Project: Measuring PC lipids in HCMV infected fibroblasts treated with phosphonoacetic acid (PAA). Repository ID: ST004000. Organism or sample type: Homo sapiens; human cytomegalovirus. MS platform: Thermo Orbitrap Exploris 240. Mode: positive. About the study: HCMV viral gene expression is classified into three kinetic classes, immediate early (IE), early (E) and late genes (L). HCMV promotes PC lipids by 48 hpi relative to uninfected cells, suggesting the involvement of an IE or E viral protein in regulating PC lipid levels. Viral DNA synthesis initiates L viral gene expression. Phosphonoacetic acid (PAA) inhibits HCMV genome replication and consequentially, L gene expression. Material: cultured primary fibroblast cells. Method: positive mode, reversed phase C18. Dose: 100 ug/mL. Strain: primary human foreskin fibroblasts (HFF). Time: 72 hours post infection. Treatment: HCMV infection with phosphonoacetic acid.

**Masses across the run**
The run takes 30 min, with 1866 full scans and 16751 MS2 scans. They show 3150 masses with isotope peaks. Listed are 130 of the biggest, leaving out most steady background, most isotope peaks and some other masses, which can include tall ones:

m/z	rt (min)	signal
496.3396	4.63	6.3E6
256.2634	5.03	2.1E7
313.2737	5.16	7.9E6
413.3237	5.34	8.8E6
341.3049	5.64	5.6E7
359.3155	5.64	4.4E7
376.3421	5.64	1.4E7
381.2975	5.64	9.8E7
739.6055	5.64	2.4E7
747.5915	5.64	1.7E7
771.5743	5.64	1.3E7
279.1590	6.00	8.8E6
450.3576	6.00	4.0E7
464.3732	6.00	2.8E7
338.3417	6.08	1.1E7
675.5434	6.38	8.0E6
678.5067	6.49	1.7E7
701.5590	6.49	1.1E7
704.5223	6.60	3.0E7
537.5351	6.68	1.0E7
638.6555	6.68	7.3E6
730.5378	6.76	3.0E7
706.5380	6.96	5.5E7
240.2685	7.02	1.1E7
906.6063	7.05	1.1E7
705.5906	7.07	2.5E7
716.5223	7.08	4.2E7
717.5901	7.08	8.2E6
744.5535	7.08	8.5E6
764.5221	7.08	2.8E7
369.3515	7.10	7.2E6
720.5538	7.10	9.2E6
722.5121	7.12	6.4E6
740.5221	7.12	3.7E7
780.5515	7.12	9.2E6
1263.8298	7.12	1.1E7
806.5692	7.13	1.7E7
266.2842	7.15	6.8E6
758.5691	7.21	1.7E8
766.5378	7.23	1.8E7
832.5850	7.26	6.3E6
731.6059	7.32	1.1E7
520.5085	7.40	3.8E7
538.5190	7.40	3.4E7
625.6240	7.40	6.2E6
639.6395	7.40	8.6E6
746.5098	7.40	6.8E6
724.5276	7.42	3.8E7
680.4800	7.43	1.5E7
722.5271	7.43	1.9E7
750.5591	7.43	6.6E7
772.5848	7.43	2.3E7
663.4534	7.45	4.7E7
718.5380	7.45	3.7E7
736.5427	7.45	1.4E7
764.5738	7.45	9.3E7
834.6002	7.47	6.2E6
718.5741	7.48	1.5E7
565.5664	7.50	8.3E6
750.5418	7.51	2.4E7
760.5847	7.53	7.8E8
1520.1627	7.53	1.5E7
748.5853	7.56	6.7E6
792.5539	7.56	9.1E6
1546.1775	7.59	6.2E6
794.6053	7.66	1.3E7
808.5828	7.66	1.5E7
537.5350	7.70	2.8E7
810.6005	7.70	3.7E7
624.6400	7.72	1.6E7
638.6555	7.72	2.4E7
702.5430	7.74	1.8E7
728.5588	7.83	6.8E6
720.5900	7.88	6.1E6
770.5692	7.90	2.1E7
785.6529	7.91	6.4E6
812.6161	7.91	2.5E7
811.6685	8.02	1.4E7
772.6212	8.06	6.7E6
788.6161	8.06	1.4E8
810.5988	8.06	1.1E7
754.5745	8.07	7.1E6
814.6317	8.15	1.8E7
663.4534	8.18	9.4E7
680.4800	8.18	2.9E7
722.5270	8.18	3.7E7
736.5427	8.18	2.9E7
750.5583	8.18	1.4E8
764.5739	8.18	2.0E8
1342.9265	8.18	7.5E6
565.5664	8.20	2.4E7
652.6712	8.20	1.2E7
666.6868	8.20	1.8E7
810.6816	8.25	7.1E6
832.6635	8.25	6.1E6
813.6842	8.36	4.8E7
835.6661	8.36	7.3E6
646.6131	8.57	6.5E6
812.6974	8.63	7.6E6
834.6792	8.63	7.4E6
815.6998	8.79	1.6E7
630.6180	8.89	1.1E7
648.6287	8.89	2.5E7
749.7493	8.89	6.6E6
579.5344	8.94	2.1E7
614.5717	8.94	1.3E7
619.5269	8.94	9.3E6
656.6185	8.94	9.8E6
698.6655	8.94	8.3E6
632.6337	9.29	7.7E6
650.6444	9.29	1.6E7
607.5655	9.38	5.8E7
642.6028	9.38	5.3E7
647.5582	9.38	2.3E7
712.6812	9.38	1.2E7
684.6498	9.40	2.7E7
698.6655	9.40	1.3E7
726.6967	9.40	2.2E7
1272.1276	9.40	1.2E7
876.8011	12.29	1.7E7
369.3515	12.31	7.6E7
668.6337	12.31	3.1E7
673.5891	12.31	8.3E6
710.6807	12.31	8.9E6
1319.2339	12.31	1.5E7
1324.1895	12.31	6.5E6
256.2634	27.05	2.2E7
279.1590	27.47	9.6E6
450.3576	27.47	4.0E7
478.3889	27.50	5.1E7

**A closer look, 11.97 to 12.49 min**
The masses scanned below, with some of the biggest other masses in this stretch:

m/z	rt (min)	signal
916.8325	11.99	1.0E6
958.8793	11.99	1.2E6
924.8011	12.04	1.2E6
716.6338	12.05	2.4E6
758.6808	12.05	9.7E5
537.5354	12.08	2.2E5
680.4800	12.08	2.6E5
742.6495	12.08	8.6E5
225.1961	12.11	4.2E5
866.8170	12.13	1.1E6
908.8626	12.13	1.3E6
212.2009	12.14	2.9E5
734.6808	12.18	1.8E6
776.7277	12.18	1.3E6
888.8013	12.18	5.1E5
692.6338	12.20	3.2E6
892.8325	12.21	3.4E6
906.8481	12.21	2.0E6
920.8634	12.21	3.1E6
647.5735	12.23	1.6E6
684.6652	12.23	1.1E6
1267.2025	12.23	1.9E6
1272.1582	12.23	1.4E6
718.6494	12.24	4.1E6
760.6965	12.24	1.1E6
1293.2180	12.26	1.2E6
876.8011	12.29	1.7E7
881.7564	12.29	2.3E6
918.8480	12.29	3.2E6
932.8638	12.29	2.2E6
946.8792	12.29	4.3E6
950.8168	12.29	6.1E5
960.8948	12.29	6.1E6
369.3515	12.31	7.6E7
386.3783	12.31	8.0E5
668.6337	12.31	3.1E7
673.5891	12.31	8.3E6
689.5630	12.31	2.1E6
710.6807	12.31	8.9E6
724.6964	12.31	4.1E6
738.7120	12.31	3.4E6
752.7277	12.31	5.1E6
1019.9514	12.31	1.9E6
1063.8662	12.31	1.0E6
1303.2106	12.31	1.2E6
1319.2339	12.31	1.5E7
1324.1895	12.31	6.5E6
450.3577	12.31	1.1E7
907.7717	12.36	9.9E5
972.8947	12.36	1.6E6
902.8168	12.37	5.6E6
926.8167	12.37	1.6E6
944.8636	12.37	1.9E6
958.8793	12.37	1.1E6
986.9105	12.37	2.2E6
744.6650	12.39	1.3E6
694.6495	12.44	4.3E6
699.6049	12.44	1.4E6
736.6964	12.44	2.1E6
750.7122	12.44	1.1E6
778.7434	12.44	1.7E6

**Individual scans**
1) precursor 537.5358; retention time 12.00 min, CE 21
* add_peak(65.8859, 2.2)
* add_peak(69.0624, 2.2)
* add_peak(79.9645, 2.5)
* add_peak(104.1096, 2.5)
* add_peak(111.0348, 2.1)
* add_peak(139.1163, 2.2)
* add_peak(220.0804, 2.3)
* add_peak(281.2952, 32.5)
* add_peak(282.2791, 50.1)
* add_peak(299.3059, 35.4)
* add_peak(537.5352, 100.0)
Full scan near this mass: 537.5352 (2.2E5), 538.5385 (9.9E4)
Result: Likely N-[2-(hexadecanoylamino)ethyl]hexadecanamide, CCCCCCCCCCCCCCCC(=O)NCCNC(=O)CCCCCCCCCCCCCCC or a close isomer (C34H68N2O2, [M+H]+). Likely class: Fatty Acyls.
Peak formulas, by exact mass: 537.5352 C34H69N2O2+ (precursor); 299.3059 C18H39N2O+; 282.2791 C18H36NO+; 281.2952 C18H37N2+

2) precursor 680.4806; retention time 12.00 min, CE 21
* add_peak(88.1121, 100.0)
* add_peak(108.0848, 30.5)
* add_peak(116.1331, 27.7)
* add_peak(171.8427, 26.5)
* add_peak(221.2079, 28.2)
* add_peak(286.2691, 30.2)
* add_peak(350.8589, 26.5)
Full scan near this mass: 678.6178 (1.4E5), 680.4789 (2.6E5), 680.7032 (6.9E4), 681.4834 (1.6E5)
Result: Ion formula C42H67NO4P+; adduct and structure open. This ion alone may not settle the call.

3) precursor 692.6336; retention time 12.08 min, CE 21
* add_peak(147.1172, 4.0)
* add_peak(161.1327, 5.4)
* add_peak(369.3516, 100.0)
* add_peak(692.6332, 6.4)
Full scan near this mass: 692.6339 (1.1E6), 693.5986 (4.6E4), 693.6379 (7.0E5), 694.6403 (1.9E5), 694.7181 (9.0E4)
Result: Level 3: CE 20:3 | C47H78O2 | [M+NH4]+. Double-bond position and branching are not determined.
Peak formulas, by exact mass: 692.6332 C47H82NO2+ (precursor); 369.3516 C27H45+; 161.1327 C12H17+; 147.1172 C11H15+

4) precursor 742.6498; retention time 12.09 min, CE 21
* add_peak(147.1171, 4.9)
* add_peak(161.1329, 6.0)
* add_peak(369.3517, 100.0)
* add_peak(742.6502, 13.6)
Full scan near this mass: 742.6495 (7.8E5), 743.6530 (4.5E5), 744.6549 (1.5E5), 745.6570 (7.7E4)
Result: cholesteryl ester; CE 24:6; C51H80O2; [M+NH4]+.
Peak formulas, by exact mass: 742.6502 C51H84NO2+ (precursor); 369.3517 C27H45+; 161.1329 C12H17+; 147.1171 C11H15+

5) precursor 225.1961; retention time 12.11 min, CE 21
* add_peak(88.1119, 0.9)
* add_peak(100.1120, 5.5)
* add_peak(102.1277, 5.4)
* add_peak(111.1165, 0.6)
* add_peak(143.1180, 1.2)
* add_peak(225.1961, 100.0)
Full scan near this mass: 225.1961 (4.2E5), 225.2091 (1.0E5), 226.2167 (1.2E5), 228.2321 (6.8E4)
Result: Dicyclohexylurea, O=C(NC1CCCCC1)NC1CCCCC1; C13H24N2O, [M+H]+. No standard was run. Likely class: Organic carbonic acids and derivatives.
Peak formulas, by exact mass: 225.1961 C13H25N2O+ (precursor); 143.1180 C7H15N2O+ (piece *NC(=O)NC1CCCCC1); 111.1165 C8H15+; 102.1277 C6H16N+; 100.1120 C6H14N+ (piece *NC1CCCCC1); 88.1119 C5H14N+
Candidates for C13H24N2O [M+H]+, with the chance of each: Dicyclohexylurea, O=C(NC1CCCCC1)NC1CCCCC1, p=0.92; not listed, p=0.08

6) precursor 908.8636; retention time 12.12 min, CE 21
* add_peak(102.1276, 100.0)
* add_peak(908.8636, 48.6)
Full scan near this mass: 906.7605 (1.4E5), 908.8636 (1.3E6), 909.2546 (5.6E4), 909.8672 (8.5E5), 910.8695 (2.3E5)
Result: Ion formula C57H114NO6+; adduct and structure open.

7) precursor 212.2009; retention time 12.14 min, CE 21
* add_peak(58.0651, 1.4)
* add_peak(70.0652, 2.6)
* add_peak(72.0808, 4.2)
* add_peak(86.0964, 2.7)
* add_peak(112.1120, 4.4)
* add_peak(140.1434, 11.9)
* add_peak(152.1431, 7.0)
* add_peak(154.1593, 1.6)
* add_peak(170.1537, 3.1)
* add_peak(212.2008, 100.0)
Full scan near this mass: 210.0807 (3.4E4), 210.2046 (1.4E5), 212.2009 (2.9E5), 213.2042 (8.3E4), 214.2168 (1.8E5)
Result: Ion formula C13H26NO+; adduct and structure open.
Peak formulas, by exact mass: 212.2008 C13H26NO+ (precursor); 170.1537 C10H20NO+ (C3H6 lost); 154.1593 C10H20N+ (C3H6O lost); 152.1431 C10H18N+ (C3H8O lost); 140.1434 C9H18N+ (C4H8O lost); 112.1120 C7H14N+; 86.0964 C5H12N+; 72.0808 C4H10N+; 70.0652 C4H8N+; 58.0651 C3H8N+

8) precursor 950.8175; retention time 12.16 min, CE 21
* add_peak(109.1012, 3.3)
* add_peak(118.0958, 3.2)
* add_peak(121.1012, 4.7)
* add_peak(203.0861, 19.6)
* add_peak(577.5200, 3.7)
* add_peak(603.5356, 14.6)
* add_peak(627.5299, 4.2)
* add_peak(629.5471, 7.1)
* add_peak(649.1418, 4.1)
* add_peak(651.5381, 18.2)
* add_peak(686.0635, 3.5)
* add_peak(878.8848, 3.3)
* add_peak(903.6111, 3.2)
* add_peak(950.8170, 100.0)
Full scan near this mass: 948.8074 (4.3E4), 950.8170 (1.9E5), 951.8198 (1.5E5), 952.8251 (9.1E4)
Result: Level 3: TG 58:7 | C61H104O6 | [M+NH4]+. Sum composition; the individual chains are not resolved.
Peak formulas, by exact mass: 950.8170 C61H108NO6+ (precursor); 603.5356 C39H71O4+; 577.5200 C37H69O4+; 203.0861 C16H11+; 121.1012 C9H13+; 109.1012 C8H13+

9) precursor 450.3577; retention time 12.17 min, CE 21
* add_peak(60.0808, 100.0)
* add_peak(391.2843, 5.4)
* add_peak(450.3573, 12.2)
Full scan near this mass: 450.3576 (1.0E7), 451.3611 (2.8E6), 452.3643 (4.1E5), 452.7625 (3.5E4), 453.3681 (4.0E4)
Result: Ion formula C27H48NO4+; adduct and structure open.
Peak formulas, by exact mass: 450.3573 C27H48NO4+ (precursor); 391.2843 C24H39O4+ (C3H9N lost); 60.0808 C3H10N+

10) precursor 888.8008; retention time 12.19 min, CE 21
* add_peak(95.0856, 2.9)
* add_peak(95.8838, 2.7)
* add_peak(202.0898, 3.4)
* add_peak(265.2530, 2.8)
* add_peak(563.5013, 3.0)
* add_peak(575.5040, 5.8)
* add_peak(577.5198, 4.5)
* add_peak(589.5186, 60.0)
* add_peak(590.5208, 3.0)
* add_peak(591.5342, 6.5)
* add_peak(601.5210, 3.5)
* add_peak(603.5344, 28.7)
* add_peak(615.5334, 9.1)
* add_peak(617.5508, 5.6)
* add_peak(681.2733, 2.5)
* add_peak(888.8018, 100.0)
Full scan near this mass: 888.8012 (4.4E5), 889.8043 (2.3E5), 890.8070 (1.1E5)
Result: Lipid: TG 53:3 (C56H102O6, [M+NH4]+). Sum composition; the individual chains are not resolved.
Peak formulas, by exact mass: 888.8018 C56H106NO6+ (precursor); 617.5508 C40H73O4+; 615.5334 C40H71O4+; 603.5344 C39H71O4+; 591.5342 C38H71O4+; 589.5186 C38H69O4+; 577.5198 C37H69O4+; 575.5040 C37H67O4+; 265.2530 C18H33O+; 95.0856 C7H11+

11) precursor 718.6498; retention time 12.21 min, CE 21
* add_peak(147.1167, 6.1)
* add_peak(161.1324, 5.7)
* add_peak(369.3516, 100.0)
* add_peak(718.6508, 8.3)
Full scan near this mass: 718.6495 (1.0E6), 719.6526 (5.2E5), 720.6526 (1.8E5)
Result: Lipid: CE 22:4 (C49H80O2, [M+NH4]+).
Peak formulas, by exact mass: 718.6508 C49H84NO2+ (precursor); 369.3516 C27H45+; 161.1324 C12H17+; 147.1167 C11H15+

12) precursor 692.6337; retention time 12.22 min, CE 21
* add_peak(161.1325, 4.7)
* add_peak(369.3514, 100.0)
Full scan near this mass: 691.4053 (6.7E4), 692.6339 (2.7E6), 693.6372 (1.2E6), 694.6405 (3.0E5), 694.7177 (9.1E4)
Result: [M+NH4]+ of CE 20:3, C47H78O2 (rule-based lipid annotation). The chain is known only by its carbons and double bonds.
Peak formulas, by exact mass: 369.3514 C27H45+; 161.1325 C12H17+

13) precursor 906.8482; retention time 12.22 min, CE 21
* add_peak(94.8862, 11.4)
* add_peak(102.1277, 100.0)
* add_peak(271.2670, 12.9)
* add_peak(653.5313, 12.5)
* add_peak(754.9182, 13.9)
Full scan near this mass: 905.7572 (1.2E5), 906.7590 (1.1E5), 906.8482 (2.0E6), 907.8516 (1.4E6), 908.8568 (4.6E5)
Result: Ion formula C57H112NO6+; adduct and structure open.

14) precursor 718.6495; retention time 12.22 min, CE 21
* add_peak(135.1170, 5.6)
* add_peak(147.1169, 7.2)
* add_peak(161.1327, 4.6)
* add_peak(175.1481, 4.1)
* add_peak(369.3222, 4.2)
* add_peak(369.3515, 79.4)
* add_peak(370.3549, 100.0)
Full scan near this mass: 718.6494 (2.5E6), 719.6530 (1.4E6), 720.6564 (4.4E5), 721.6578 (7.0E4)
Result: cholesteryl ester; CE 22:4; C49H80O2; [M+NH4]+. The chain is known only by its carbons and double bonds.
Peak formulas, by exact mass: 369.3515 C27H45+; 175.1481 C13H19+; 161.1327 C12H17+; 147.1169 C11H15+; 135.1170 C10H15+

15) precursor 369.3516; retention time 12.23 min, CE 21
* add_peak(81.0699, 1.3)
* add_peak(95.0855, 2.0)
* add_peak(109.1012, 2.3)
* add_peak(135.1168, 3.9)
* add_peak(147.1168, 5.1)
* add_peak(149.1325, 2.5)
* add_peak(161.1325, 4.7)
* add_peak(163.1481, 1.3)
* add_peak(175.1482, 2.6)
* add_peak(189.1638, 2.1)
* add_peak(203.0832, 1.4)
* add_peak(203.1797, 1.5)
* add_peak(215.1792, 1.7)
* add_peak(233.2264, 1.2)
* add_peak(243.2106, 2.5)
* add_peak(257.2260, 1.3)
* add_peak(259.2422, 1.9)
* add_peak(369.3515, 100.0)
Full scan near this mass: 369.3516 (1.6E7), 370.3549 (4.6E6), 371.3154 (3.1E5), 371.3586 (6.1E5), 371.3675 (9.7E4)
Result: Ion formula C27H45+; adduct and structure open. Likely class: Steroids and steroid derivatives. Possibly formed in the source.
Peak formulas, by exact mass: 369.3515 C27H45+ (precursor); 259.2422 C19H31+; 257.2260 C19H29+; 243.2106 C18H27+; 233.2264 C17H29+; 215.1792 C16H23+; 203.1797 C15H23+; 189.1638 C14H21+; 175.1482 C13H19+; 163.1481 C12H19+; 161.1325 C12H17+; 149.1325 C11H17+; 147.1168 C11H15+; 135.1168 C10H15+; 109.1012 C8H13+; 95.0855 C7H11+; 81.0699 C6H9+

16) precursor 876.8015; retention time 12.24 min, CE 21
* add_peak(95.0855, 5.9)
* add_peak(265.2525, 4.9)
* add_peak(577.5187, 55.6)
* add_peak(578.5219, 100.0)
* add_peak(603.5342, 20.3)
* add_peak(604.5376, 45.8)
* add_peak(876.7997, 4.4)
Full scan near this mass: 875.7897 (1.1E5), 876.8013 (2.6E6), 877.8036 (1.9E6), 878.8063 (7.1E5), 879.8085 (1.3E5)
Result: Lipid: TG 52:2 (C55H102O6, [M+NH4]+).
Peak formulas, by exact mass: 876.7997 C55H106NO6+ (precursor); 603.5342 C39H71O4+; 577.5187 C37H69O4+; 265.2525 C18H33O+; 95.0855 C7H11+

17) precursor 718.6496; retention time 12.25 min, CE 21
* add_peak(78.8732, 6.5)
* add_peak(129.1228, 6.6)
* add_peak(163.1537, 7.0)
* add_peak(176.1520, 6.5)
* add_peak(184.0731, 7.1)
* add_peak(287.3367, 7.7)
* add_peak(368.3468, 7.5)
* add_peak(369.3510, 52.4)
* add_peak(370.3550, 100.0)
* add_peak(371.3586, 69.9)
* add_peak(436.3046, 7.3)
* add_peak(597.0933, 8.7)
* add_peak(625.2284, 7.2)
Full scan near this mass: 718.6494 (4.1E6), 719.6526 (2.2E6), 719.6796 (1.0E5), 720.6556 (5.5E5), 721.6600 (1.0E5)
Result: Fragments are those of a cholesteryl ester. Mass fits CE 22:4, C49H80O2, as [M+NH4]+.
Peak formulas, by exact mass: 369.3510 C27H45+

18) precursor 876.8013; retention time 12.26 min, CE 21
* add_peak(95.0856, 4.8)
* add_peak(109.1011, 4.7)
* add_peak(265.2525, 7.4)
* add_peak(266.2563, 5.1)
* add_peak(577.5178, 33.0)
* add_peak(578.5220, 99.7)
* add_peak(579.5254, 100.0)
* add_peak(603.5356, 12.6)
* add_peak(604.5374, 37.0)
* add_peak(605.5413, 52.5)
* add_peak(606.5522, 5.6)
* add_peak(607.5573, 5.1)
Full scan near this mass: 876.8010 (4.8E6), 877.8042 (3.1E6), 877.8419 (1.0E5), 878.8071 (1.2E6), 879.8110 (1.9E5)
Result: Lipid: TG 52:2 (C55H102O6, [M+NH4]+).
Peak formulas, by exact mass: 603.5356 C39H71O4+; 577.5178 C37H69O4+; 265.2525 C18H33O+; 109.1011 C8H13+; 95.0856 C7H11+

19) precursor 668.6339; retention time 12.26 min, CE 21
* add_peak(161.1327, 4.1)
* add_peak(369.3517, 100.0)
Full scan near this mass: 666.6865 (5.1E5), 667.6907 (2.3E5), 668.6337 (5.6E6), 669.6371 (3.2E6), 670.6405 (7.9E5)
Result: cholesteryl ester; CE 18:1; C45H78O2; [M+NH4]+.
Peak formulas, by exact mass: 369.3517 C27H45+; 161.1327 C12H17+

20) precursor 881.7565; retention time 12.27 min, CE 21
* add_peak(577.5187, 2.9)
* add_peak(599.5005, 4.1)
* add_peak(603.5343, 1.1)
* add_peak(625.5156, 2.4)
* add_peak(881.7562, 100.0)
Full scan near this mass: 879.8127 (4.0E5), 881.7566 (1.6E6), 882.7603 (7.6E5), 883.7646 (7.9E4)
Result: Comes out with scan 16, and the two masses fit one molecule, C55H102O6, as [M+NH4]+ there and [M+Na]+ here. The ion is then C55H102NaO6+.
Peak formulas, by exact mass: 881.7562 C55H102NaO6+ (precursor); 625.5156 C39H70NaO4+; 603.5343 C39H71O4+; 599.5005 C37H68NaO4+; 577.5187 C37H69O4+

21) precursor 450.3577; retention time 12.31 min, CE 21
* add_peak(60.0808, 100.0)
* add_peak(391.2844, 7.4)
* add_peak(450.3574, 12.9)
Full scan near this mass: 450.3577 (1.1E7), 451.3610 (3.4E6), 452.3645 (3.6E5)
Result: Ion formula C27H48NO4+; adduct and structure open.
Peak formulas, by exact mass: 450.3574 C27H48NO4+ (precursor); 391.2844 C24H39O4+ (C3H9N lost); 60.0808 C3H10N+

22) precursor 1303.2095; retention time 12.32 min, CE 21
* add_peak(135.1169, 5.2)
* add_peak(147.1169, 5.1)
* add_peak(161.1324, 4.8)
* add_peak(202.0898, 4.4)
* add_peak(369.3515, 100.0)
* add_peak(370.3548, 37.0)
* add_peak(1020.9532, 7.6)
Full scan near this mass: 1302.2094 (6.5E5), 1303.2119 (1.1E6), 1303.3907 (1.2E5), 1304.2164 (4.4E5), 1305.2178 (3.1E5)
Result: Unassigned.

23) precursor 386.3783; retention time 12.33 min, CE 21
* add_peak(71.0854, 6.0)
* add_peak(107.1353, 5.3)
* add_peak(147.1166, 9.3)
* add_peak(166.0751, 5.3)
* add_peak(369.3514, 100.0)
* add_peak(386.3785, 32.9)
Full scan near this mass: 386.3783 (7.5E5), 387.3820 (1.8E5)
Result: Ion formula C27H48N+; adduct and structure open. Likely class: Steroids and steroid derivatives.
Peak formulas, by exact mass: 386.3785 C27H48N+ (precursor); 369.3514 C27H45+ (NH3 lost); 147.1166 C11H15+; 71.0854 C5H11+

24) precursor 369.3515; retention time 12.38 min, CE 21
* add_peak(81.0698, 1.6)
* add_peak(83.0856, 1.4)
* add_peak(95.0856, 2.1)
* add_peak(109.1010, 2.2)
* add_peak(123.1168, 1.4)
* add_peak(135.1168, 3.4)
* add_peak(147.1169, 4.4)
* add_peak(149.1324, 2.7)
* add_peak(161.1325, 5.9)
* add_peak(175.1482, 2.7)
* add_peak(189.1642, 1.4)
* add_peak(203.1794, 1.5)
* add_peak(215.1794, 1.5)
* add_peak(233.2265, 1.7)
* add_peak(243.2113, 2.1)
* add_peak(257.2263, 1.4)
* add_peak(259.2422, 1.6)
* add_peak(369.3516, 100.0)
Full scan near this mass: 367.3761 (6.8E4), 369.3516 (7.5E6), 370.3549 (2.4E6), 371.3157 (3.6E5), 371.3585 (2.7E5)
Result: Ion formula C27H45+; adduct and structure open. Likely class: Steroids and steroid derivatives. Possibly formed in the source.
Peak formulas, by exact mass: 369.3516 C27H45+ (precursor); 259.2422 C19H31+; 257.2263 C19H29+; 243.2113 C18H27+; 233.2265 C17H29+; 215.1794 C16H23+; 203.1794 C15H23+; 189.1642 C14H21+; 175.1482 C13H19+; 161.1325 C12H17+; 149.1324 C11H17+; 147.1169 C11H15+; 135.1168 C10H15+; 123.1168 C9H15+; 109.1010 C8H13+; 95.0856 C7H11+; 83.0856 C6H11+; 81.0698 C6H9+

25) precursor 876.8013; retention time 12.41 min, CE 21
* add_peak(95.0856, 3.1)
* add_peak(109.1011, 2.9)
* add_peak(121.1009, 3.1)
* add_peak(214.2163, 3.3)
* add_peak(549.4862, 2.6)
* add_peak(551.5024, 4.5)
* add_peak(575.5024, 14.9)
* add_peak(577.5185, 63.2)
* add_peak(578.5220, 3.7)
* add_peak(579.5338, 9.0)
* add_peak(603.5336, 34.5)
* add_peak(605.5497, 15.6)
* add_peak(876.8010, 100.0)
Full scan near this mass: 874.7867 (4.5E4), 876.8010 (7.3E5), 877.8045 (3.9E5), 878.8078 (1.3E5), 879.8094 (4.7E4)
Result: [M+NH4]+ of TG 52:2, C55H102O6 (rule-based lipid annotation).
Peak formulas, by exact mass: 876.8010 C55H106NO6+ (precursor); 605.5497 C39H73O4+; 603.5336 C39H71O4+; 579.5338 C37H71O4+; 577.5185 C37H69O4+; 575.5024 C37H67O4+; 551.5024 C35H67O4+; 549.4862 C35H65O4+; 214.2163 C13H28NO+; 121.1009 C9H13+; 109.1011 C8H13+; 95.0856 C7H11+

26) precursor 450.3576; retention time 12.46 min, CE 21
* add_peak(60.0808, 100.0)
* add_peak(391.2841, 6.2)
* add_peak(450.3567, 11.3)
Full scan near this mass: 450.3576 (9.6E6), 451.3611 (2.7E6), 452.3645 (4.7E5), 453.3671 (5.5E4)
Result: Ion formula C27H48NO4+; adduct and structure open.
Peak formulas, by exact mass: 450.3567 C27H48NO4+ (precursor); 391.2841 C24H39O4+ (C3H9N lost); 60.0808 C3H10N+

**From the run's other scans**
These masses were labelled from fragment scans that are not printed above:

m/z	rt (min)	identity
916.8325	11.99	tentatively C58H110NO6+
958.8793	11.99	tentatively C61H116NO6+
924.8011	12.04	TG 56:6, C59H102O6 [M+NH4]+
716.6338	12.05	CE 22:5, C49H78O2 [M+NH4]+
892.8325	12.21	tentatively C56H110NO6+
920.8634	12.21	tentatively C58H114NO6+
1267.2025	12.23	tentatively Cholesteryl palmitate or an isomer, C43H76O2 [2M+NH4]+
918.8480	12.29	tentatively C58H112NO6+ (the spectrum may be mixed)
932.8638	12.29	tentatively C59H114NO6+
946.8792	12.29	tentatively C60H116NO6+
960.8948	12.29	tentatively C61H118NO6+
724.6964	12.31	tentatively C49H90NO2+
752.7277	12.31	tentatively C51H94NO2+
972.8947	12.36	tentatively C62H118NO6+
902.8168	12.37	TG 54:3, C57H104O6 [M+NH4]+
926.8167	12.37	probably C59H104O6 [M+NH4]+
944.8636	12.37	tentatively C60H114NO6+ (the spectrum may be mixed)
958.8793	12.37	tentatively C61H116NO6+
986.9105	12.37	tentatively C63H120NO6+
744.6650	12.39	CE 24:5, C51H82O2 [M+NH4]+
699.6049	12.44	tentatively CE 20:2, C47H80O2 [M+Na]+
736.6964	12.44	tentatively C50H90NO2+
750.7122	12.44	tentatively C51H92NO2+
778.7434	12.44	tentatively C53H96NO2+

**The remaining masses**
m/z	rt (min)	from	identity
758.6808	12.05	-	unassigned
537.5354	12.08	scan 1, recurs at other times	likely N-[2-(hexadecanoylamino)ethyl]hexadecanamide or an isomer, C34H68N2O2 [M+H]+, usually a lab contaminant (perhaps background, or a peak's tail)
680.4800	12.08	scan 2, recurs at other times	probably C42H67NO4P+ (perhaps background, or a peak's tail)
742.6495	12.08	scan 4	CE 24:6, C51H80O2 [M+NH4]+
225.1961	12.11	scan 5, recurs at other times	Dicyclohexylurea, C13H24N2O [M+H]+, usually a lab contaminant (perhaps background, or a peak's tail)
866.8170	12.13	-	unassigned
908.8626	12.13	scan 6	C57H114NO6+
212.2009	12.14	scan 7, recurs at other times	C13H26NO+ (perhaps background, or a peak's tail)
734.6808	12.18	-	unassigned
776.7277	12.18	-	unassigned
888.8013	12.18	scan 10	TG 53:3, C56H102O6 [M+NH4]+
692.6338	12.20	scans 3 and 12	CE 20:3, C47H78O2 [M+NH4]+
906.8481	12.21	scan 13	C57H112NO6+
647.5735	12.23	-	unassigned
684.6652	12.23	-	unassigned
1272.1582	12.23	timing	probably [2M+Na]+ of the molecule that gives 1267.2025 (tentatively Cholesteryl palmitate or an isomer)
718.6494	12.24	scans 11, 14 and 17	CE 22:4, C49H80O2 [M+NH4]+
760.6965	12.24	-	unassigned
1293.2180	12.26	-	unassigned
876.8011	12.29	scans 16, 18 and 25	TG 52:2, C55H102O6 [M+NH4]+
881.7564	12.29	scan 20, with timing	probably [M+Na]+ of the molecule that gives 876.8011 (TG 52:2)
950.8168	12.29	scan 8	TG 58:7, C61H104O6 [M+NH4]+
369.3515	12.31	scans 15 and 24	C27H45+
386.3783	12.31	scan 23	C27H48N+
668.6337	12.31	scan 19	CE 18:1, C45H78O2 [M+NH4]+
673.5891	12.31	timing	probably [M+Na]+ of the molecule that gives 668.6337 (CE 18:1)
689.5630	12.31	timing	probably [M+K]+ of the molecule that gives 668.6337 (CE 18:1)
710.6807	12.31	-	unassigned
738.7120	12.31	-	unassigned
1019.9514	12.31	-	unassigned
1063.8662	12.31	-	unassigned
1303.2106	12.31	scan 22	unassigned
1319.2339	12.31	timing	probably [2M+NH4]+ of the molecule that gives 668.6337 (CE 18:1)
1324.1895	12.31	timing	probably [2M+Na]+ of the molecule that gives 668.6337 (CE 18:1)
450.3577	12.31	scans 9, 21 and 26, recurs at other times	C27H48NO4+ (perhaps background, or a peak's tail)
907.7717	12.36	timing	probably [M+Na]+ of the molecule that gives 902.8168 (TG 54:3)
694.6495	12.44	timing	probably [M+NH4]+ of the molecule that gives 699.6049 (tentatively CE 20:2)

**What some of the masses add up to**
- At 12.23 min, 2 masses probably come from one molecule, tentatively Cholesteryl palmitate or an isomer (C43H76O2): 1267.2025 [2M+NH4]+ and 1272.1582 [2M+Na]+.
- At 12.29 min, 2 masses probably come from one molecule, TG 52:2 (C55H102O6): 876.8011 [M+NH4]+ and 881.7564 [M+Na]+.
- At 12.31 min, 5 masses probably come from one molecule, CE 18:1 (C45H78O2): 668.6337 [M+NH4]+, 673.5891 [M+Na]+, 689.5630 [M+K]+, 1324.1895 [2M+Na]+ and 1319.2339 [2M+NH4]+.
- At 12.37 min, 2 masses probably come from one molecule, TG 54:3 (C57H104O6): 902.8168 [M+NH4]+ and 907.7717 [M+Na]+.
- At 12.44 min, 2 masses probably come from one molecule, tentatively CE 20:2 (C47H80O2): 699.6049 [M+Na]+ and 694.6495 [M+NH4]+.